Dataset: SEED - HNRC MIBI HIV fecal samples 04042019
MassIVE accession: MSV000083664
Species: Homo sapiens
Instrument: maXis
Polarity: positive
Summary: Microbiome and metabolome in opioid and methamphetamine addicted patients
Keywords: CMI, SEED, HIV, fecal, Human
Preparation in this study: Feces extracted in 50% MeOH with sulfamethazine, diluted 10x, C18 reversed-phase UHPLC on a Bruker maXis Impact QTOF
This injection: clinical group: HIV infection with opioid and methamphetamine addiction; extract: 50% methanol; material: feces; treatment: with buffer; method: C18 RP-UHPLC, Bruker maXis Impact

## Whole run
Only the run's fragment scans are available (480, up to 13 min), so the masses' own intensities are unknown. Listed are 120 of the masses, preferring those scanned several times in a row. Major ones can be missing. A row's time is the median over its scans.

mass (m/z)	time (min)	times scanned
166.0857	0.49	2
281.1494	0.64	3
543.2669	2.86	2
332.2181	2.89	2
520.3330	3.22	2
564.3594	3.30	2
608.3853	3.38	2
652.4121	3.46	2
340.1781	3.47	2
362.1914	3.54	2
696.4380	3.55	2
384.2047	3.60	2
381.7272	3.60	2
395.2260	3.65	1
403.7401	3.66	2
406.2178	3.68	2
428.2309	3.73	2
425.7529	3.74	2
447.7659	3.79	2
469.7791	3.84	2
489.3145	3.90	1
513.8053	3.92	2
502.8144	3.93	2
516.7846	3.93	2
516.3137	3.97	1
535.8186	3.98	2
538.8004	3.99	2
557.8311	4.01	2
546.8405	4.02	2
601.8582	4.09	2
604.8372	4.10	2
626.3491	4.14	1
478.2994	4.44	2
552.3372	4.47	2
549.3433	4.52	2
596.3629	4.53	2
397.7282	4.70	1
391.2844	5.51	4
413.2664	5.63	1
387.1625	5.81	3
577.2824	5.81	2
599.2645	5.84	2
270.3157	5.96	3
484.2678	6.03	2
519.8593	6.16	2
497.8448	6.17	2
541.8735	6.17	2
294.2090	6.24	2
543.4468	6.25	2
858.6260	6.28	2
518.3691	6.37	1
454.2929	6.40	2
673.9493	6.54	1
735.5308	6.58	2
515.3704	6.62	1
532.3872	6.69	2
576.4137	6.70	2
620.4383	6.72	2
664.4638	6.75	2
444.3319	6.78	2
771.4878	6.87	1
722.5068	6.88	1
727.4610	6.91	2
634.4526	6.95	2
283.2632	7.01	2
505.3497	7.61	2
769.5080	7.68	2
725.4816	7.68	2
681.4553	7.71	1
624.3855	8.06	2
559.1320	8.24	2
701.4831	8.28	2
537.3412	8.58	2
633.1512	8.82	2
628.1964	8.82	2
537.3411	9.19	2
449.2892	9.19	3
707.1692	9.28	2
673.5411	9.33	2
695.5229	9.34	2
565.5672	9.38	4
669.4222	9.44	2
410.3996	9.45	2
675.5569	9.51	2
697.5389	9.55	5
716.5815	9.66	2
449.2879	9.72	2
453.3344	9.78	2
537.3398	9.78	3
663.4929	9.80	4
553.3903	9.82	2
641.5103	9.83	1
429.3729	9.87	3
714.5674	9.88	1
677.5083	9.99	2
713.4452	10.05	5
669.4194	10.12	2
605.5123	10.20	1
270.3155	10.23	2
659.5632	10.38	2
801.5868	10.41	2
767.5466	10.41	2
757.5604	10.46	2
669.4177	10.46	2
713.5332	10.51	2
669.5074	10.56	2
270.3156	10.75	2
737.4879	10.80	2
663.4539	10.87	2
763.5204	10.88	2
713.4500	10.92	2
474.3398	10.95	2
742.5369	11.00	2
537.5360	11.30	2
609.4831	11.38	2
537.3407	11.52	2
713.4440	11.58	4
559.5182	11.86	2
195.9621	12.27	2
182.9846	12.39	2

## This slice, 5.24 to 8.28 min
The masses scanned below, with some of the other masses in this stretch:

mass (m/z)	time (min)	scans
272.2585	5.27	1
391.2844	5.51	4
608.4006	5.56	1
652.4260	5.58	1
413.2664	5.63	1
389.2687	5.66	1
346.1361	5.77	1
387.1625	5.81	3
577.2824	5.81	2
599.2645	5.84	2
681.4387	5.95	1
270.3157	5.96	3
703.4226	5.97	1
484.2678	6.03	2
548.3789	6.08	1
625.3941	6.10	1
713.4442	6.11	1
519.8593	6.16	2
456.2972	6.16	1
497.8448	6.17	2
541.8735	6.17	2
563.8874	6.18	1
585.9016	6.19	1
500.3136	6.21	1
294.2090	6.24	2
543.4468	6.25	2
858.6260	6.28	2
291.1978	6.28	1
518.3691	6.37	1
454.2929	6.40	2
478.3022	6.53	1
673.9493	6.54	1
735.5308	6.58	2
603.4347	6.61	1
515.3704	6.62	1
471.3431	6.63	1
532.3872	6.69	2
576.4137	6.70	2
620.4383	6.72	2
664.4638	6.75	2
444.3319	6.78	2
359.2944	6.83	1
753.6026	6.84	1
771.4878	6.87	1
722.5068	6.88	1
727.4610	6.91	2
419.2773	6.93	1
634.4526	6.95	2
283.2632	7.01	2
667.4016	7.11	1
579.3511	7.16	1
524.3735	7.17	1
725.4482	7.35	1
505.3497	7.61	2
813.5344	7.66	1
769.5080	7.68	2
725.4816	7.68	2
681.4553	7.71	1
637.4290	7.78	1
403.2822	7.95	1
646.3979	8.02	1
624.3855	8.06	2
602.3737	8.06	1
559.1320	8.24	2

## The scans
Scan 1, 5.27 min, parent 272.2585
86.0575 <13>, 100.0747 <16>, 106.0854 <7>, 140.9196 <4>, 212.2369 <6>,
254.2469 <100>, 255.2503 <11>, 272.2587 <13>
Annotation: C16H34NO2+; most likely C16H33NO2 as [M+H]+. No structure assigned. (p = 0.81).
Possible structures for C16H33NO2 [M+H]+ (probability):
- CCCCCCCCCCCCN1CCOC(O)C1 (in silico), p=0.11
- not listed, p=0.89

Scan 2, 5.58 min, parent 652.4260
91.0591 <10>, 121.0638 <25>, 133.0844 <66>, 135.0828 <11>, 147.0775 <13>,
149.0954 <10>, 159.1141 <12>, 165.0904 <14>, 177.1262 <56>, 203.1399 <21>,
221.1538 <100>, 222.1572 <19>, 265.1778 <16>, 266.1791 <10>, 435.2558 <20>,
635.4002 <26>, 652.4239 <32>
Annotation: Fragment formulas: 221.1538 C14H21O2+, 177.1262 C12H17O+. C32H62NO12+; most likely C32H58O12 as [M+NH4]+. No structure assigned. (p = 0.88).
Possible structures for C32H58O12 [M+NH4]+ (probability):
- CC(C)(C)c1ccc(OCCOCCOCCOCCOCCOCCOCCOCCOCCOCCOCCO)cc1 (in silico), p=0.22
- not listed, p=0.78

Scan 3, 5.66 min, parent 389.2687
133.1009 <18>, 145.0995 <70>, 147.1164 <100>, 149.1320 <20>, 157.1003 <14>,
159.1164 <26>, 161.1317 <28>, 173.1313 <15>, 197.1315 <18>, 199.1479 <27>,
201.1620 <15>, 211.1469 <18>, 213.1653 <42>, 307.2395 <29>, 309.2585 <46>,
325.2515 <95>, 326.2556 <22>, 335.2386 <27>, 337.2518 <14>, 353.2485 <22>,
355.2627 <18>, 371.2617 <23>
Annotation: Fragments: 325.2515 C23H33O+, 147.1164 C11H15+. Tentatively 3,12-Diketocholanic acid, CC(CCC(=O)O)C1CCC2C3CCC4CC(=O)CCC4(C)C3CC(=O)C12C (C24H36O4, [M+H]+). (p = 0.67).
Possible structures for C24H36O4 [M+H]+ (probability):
- 3,12-Diketocholanic acid, CC(CCC(=O)O)C1CCC2C3CCC4CC(=O)CCC4(C)C3CC(=O)C12C, p=0.67
- 7,12-Dioxo-5beta-cholan-24-oic acid, CC(CCC(=O)O)C1CCC2C3C(=O)CC4CCCCC4(C)C3CC(=O)C12C, p=0.03
- not listed, p=0.30

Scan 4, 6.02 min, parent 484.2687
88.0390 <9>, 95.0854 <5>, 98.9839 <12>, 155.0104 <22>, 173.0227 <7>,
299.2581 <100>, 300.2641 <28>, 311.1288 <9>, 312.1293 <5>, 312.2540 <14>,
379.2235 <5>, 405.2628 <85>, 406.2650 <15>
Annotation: Assigned product ions: 155.0104 C3H8O5P+, 98.9839 H4O4P+, 88.0390 C3H6NO2+. Composition C21H43NO9P+; not identified further.

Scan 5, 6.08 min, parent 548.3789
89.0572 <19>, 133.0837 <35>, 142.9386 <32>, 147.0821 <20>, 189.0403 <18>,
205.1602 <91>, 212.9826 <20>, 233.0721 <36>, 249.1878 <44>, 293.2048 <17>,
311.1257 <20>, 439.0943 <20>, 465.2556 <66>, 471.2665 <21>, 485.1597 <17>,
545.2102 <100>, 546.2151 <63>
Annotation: Composition C28H54NO9+; not identified further. This scan alone may not settle the call. Some main peaks are unassigned, so the spectrum may be mixed.

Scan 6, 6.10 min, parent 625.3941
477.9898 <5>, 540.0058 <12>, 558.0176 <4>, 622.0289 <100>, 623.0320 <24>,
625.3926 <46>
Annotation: Tentative composition C34H57O10+. This spectrum alone may not be enough to confirm it. Some main peaks are unassigned, so the spectrum may be mixed.

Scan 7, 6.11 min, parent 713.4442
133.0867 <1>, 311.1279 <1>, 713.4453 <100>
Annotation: Composition C36H66NaO12+; not identified further. This ion alone may not settle the call.

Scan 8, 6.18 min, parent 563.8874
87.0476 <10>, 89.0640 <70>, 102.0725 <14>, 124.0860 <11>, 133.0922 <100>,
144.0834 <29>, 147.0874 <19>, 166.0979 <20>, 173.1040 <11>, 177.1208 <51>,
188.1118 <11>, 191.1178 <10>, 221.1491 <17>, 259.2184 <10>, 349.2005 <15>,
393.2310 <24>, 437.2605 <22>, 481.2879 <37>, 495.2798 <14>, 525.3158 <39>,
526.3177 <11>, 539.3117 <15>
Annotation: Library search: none. No confident formula. Fragments with one fitting formula: 124.0860 C6H10N3+.

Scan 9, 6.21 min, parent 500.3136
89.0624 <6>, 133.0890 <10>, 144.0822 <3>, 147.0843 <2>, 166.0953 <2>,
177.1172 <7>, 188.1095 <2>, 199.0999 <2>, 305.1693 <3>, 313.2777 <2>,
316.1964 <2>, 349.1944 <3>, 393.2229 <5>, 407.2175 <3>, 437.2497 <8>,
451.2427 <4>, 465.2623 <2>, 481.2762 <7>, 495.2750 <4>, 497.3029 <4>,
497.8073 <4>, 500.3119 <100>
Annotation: Tentative composition C26H47NO6P+. This ion alone may not settle the call.

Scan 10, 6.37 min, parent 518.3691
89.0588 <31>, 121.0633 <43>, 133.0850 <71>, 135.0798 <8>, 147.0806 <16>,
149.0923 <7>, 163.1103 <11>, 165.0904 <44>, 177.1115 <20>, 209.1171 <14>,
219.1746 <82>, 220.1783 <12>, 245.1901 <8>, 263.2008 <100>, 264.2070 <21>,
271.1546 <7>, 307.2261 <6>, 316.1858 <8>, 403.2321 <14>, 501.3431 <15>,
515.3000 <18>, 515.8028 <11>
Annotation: Peaks explained: 403.2321 C20H35O8+, 165.0904 C10H13O2+, 147.0806 C10H11O+. C27H52NO8+; most likely C27H48O8 as [M+NH4]+. No structure assigned.

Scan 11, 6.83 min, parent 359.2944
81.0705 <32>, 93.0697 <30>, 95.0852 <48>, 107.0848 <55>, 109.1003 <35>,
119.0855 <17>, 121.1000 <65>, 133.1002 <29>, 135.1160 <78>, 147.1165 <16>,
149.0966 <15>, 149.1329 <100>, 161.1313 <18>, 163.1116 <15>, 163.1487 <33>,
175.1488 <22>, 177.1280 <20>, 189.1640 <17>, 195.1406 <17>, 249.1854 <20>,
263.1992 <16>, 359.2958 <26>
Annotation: Tentatively Lithocholic acid, CC(CCC(=O)O)C1CCC2C3CCC4CC(O)CCC4(C)C3CCC12C (C24H40O3, [M+H-H2O]+). (p = 0.60).
Possible structures for C24H40O3 [M+H-H2O]+ (probability):
- Lithocholic acid, CC(CCC(=O)O)C1CCC2C3CCC4CC(O)CCC4(C)C3CCC12C, p=0.60
- CC(CCC(=O)O)C1CCC2C3CCC4CCCC(O)C4(C)C3CCC12C, p=0.04
- 7alpha-Hydroxy-5beta-cholan-24-oic Acid, CC(CCC(=O)O)C1CCC2C3C(O)CC4CCCCC4(C)C3CCC12C, p=0.03
- not listed, p=0.33

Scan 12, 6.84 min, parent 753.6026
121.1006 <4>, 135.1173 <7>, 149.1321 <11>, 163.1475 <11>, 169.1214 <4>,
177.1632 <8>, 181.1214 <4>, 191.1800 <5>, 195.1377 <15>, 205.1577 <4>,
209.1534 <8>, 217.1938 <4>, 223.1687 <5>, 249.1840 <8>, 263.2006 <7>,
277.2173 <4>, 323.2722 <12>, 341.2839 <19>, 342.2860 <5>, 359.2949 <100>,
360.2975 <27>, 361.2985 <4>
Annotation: Elutes with scan 11, and the two masses fit one molecule, C24H40O3, as [M+H-H2O]+ there and [2M+H]+ here. The ion is then C48H81O6+.

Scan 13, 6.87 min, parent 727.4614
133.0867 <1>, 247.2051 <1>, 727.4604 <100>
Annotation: Tentatively CCCCCCCCCc1ccc(OCCOCCOCCOCCOCCOCCOCCOCCOCCOCCOCCO)cc1 (C37H68O12, [M+Na]+). This ion alone may not settle the call. (p = 0.60)

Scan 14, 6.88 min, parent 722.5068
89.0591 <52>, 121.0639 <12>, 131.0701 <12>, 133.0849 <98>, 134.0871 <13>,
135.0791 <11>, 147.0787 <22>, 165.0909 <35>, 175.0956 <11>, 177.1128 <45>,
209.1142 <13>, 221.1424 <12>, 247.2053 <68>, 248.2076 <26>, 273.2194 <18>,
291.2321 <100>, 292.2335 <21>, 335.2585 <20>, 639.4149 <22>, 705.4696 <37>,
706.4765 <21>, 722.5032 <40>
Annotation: Comes out with scan 13, and the two masses fit one molecule, C37H68O12, as [M+Na]+ there and [M+NH4]+ here. So this ion is probably C37H72NO12+.

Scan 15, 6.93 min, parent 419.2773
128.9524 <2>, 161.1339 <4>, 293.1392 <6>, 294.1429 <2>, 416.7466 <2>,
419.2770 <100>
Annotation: Tentative composition C23H40NaO5+. This scan alone may not settle the call.

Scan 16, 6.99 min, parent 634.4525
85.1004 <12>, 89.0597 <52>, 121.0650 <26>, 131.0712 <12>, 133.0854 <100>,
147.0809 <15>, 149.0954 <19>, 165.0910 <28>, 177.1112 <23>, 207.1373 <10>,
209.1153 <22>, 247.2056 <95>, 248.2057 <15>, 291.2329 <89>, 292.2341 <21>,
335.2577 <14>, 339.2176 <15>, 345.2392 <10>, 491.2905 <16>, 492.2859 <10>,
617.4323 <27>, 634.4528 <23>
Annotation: Assigned product ions: 247.2056 C17H27O+, 177.1112 C8H17O4+, 165.0910 C10H13O2+, 133.0854 C6H13O3+, 121.0650 C8H9O+, 89.0597 C4H9O2+. Tentatively Nonoxynol-9, CCCCCCCCCc1ccc(OCCOCCOCCOCCOCCOCCOCCOCCOCCO)cc1 (C33H60O10, [M+NH4]+). (p = 0.53).
Possible structures for C33H60O10 [M+NH4]+ (probability):
- Nonoxynol-9, CCCCCCCCCc1ccc(OCCOCCOCCOCCOCCOCCOCCOCCOCCO)cc1, p=0.53
- CCC(C)CCC(CC)c1ccc(OCCOCCOCCOCCOCCOCCOCCOCCOCCO)cc1, p=0.07
- CCC(C)CC(C)(CC)c1ccc(OCCOCCOCCOCCOCCOCCOCCOCCOCCO)cc1, p=0.06
- CCCCCCC(C)(C)c1ccc(OCCOCCOCCOCCOCCOCCOCCOCCOCCO)cc1, p=0.05
- not listed, p=0.29

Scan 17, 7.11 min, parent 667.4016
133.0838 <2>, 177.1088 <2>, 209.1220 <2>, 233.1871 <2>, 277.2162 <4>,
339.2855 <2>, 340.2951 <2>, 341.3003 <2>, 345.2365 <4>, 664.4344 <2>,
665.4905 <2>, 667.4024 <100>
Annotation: Composition C34H60NaO11+; not identified further. This ion alone may not settle the call.

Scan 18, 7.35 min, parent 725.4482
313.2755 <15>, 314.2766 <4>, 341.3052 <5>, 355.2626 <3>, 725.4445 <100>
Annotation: Tentative composition C43H67O5P2+. This scan alone may not settle the call.

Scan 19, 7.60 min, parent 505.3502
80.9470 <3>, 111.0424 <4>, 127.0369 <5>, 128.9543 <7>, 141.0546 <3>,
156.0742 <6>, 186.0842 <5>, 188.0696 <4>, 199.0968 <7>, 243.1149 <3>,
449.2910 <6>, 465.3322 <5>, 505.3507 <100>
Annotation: Tentative composition C28H50NaO6+. This ion alone may not settle the call.

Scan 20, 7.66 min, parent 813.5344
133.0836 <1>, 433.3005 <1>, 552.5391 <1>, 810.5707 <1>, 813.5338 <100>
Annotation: Tentative composition C42H78NaO13+. This ion alone may not settle the call.

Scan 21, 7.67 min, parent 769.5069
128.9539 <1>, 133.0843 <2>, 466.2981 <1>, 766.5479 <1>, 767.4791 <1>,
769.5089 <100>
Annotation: Tentative composition C40H74NaO12+. This ion alone may not settle the call.

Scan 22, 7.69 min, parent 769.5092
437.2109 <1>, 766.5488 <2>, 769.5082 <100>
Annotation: Tentative composition C40H74NaO12+. This ion alone may not settle the call.

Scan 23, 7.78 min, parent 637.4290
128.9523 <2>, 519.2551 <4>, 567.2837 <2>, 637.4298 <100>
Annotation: Composition C34H62NaO9+; not identified further. This ion alone may not settle the call.

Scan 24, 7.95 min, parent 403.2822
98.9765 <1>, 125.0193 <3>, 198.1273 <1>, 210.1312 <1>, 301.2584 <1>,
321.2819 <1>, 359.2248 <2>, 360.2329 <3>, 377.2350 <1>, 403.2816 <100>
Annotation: Tentative composition C23H40NaO4+. This scan alone may not settle the call.

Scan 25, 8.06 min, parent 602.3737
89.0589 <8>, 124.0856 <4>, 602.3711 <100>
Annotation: Tentatively C#CCOCCOCCOCCOCCOCCOCCOCCOCCOCCOCCOCCOCCO (C27H52O13, [M+NH4]+). This scan alone may not settle the call. (p = 0.60).
Possible structures (probability):
- C#CCOCCOCCOCCOCCOCCOCCOCCOCCOCCOCCOCCOCCO as [M+NH4]+, p=0.60
- CC(C)(C)OC(=O)NCCOCCOCCOCCOCCOCCOCCOCCOCCOCCOCCO as [M+H]+, p=0.03
- not listed, p=0.37

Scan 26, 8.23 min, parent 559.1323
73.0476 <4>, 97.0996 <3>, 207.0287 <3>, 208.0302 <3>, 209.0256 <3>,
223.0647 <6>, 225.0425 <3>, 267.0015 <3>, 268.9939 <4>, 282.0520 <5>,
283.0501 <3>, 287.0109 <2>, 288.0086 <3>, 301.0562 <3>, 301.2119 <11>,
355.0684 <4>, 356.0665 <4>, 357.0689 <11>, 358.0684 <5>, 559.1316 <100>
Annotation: Reads as siloxane background ion. This scan alone may not settle the call. (p = 0.93)

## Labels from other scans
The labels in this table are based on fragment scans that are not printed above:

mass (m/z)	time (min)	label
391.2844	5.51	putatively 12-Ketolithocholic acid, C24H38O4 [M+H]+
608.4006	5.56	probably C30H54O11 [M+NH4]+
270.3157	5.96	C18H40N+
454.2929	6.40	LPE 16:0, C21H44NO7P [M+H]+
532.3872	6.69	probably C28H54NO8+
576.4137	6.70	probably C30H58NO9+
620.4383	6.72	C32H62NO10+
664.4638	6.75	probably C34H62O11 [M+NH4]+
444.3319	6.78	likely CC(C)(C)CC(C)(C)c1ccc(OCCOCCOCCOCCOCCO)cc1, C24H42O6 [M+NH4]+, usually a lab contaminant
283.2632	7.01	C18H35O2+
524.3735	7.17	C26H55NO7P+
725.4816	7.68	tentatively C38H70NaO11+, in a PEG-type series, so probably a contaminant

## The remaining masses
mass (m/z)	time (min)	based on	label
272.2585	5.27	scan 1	probably C16H33NO2 [M+H]+
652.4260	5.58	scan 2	probably C32H58O12 [M+NH4]+
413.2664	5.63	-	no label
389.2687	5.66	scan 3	tentatively 3,12-Diketocholanic acid, C24H36O4 [M+H]+
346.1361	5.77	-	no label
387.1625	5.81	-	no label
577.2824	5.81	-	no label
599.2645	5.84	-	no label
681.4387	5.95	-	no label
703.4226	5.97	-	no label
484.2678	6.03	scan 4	probably C21H43NO9P+
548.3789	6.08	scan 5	probably C28H54NO9+ (the spectrum may be mixed)
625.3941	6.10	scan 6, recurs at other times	tentatively C34H57O10+ (the spectrum may be mixed) (perhaps background, or a peak's tail)
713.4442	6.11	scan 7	probably C36H66NaO12+
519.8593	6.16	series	probably an ethoxylated polymer, one of a series 44.026 Da apart in neutral mass
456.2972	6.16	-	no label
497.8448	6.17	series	probably an ethoxylated polymer, one of a series 44.026 Da apart in neutral mass
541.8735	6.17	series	probably an ethoxylated polymer, one of a series 44.026 Da apart in neutral mass
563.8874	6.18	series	probably an ethoxylated polymer, one of a series 44.026 Da apart in neutral mass
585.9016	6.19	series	probably an ethoxylated polymer, one of a series 44.026 Da apart in neutral mass
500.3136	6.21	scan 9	tentatively C26H47NO6P+
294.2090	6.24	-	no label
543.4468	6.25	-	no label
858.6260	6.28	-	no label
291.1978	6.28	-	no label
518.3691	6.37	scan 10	probably C27H48O8 [M+NH4]+
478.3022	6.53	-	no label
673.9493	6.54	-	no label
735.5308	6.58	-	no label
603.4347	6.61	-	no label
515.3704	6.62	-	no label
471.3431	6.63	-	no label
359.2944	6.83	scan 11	tentatively Lithocholic acid, C24H40O3 [M+H-H2O]+
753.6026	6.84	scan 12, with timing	probably [2M+H]+ of the molecule that gives 359.2944 (tentatively Lithocholic acid)
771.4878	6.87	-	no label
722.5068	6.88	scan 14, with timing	probably [M+NH4]+ of the molecule that gives 727.4610 (C37H68O12), usually a lab contaminant
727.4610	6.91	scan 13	tentatively CCCCCCCCCc1ccc(OCCOCCOCCOCCOCCOCCOCCOCCOCCOCCOCCO)cc1, C37H68O12 [M+Na]+, usually a lab contaminant
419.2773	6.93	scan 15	tentatively C23H40NaO5+
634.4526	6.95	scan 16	tentatively Nonoxynol-9, C33H60O10 [M+NH4]+, usually a lab contaminant
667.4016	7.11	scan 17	probably C34H60NaO11+
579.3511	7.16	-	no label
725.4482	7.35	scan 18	tentatively C43H67O5P2+
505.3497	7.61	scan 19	tentatively C28H50NaO6+
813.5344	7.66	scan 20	tentatively C42H78NaO13+, in a PEG-type series, so probably a contaminant
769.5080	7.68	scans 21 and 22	tentatively C40H74NaO12+, in a PEG-type series, so probably a contaminant
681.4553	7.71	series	probably an ethoxylated polymer, one of a series 44.026 Da apart in neutral mass
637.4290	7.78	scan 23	probably C34H62NaO9+, in a PEG-type series, so probably a contaminant
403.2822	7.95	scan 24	tentatively C23H40NaO4+
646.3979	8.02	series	probably an ethoxylated polymer, one of a series 44.026 Da apart in neutral mass
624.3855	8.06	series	probably an ethoxylated polymer, one of a series 44.026 Da apart in neutral mass
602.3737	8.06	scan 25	tentatively C#CCOCCOCCOCCOCCOCCOCCOCCOCCOCCOCCOCCOCCO, C27H52O13 [M+NH4]+, usually a lab contaminant
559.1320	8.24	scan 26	probably a siloxane background ion

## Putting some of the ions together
- At 6.83 min, 2 masses probably come from one molecule, tentatively Lithocholic acid (C24H40O3): 359.2944 [M+H-H2O]+ and 753.6026 [2M+H]+.
- At 6.91 min, 2 masses probably come from one molecule, tentatively CCCCCCCCCc1ccc(OCCOCCOCCOCCOCCOCCOCCOCCOCCOCCOCCO)cc1 (C37H68O12), usually a lab contaminant: 727.4610 [M+Na]+ and 722.5068 [M+NH4]+.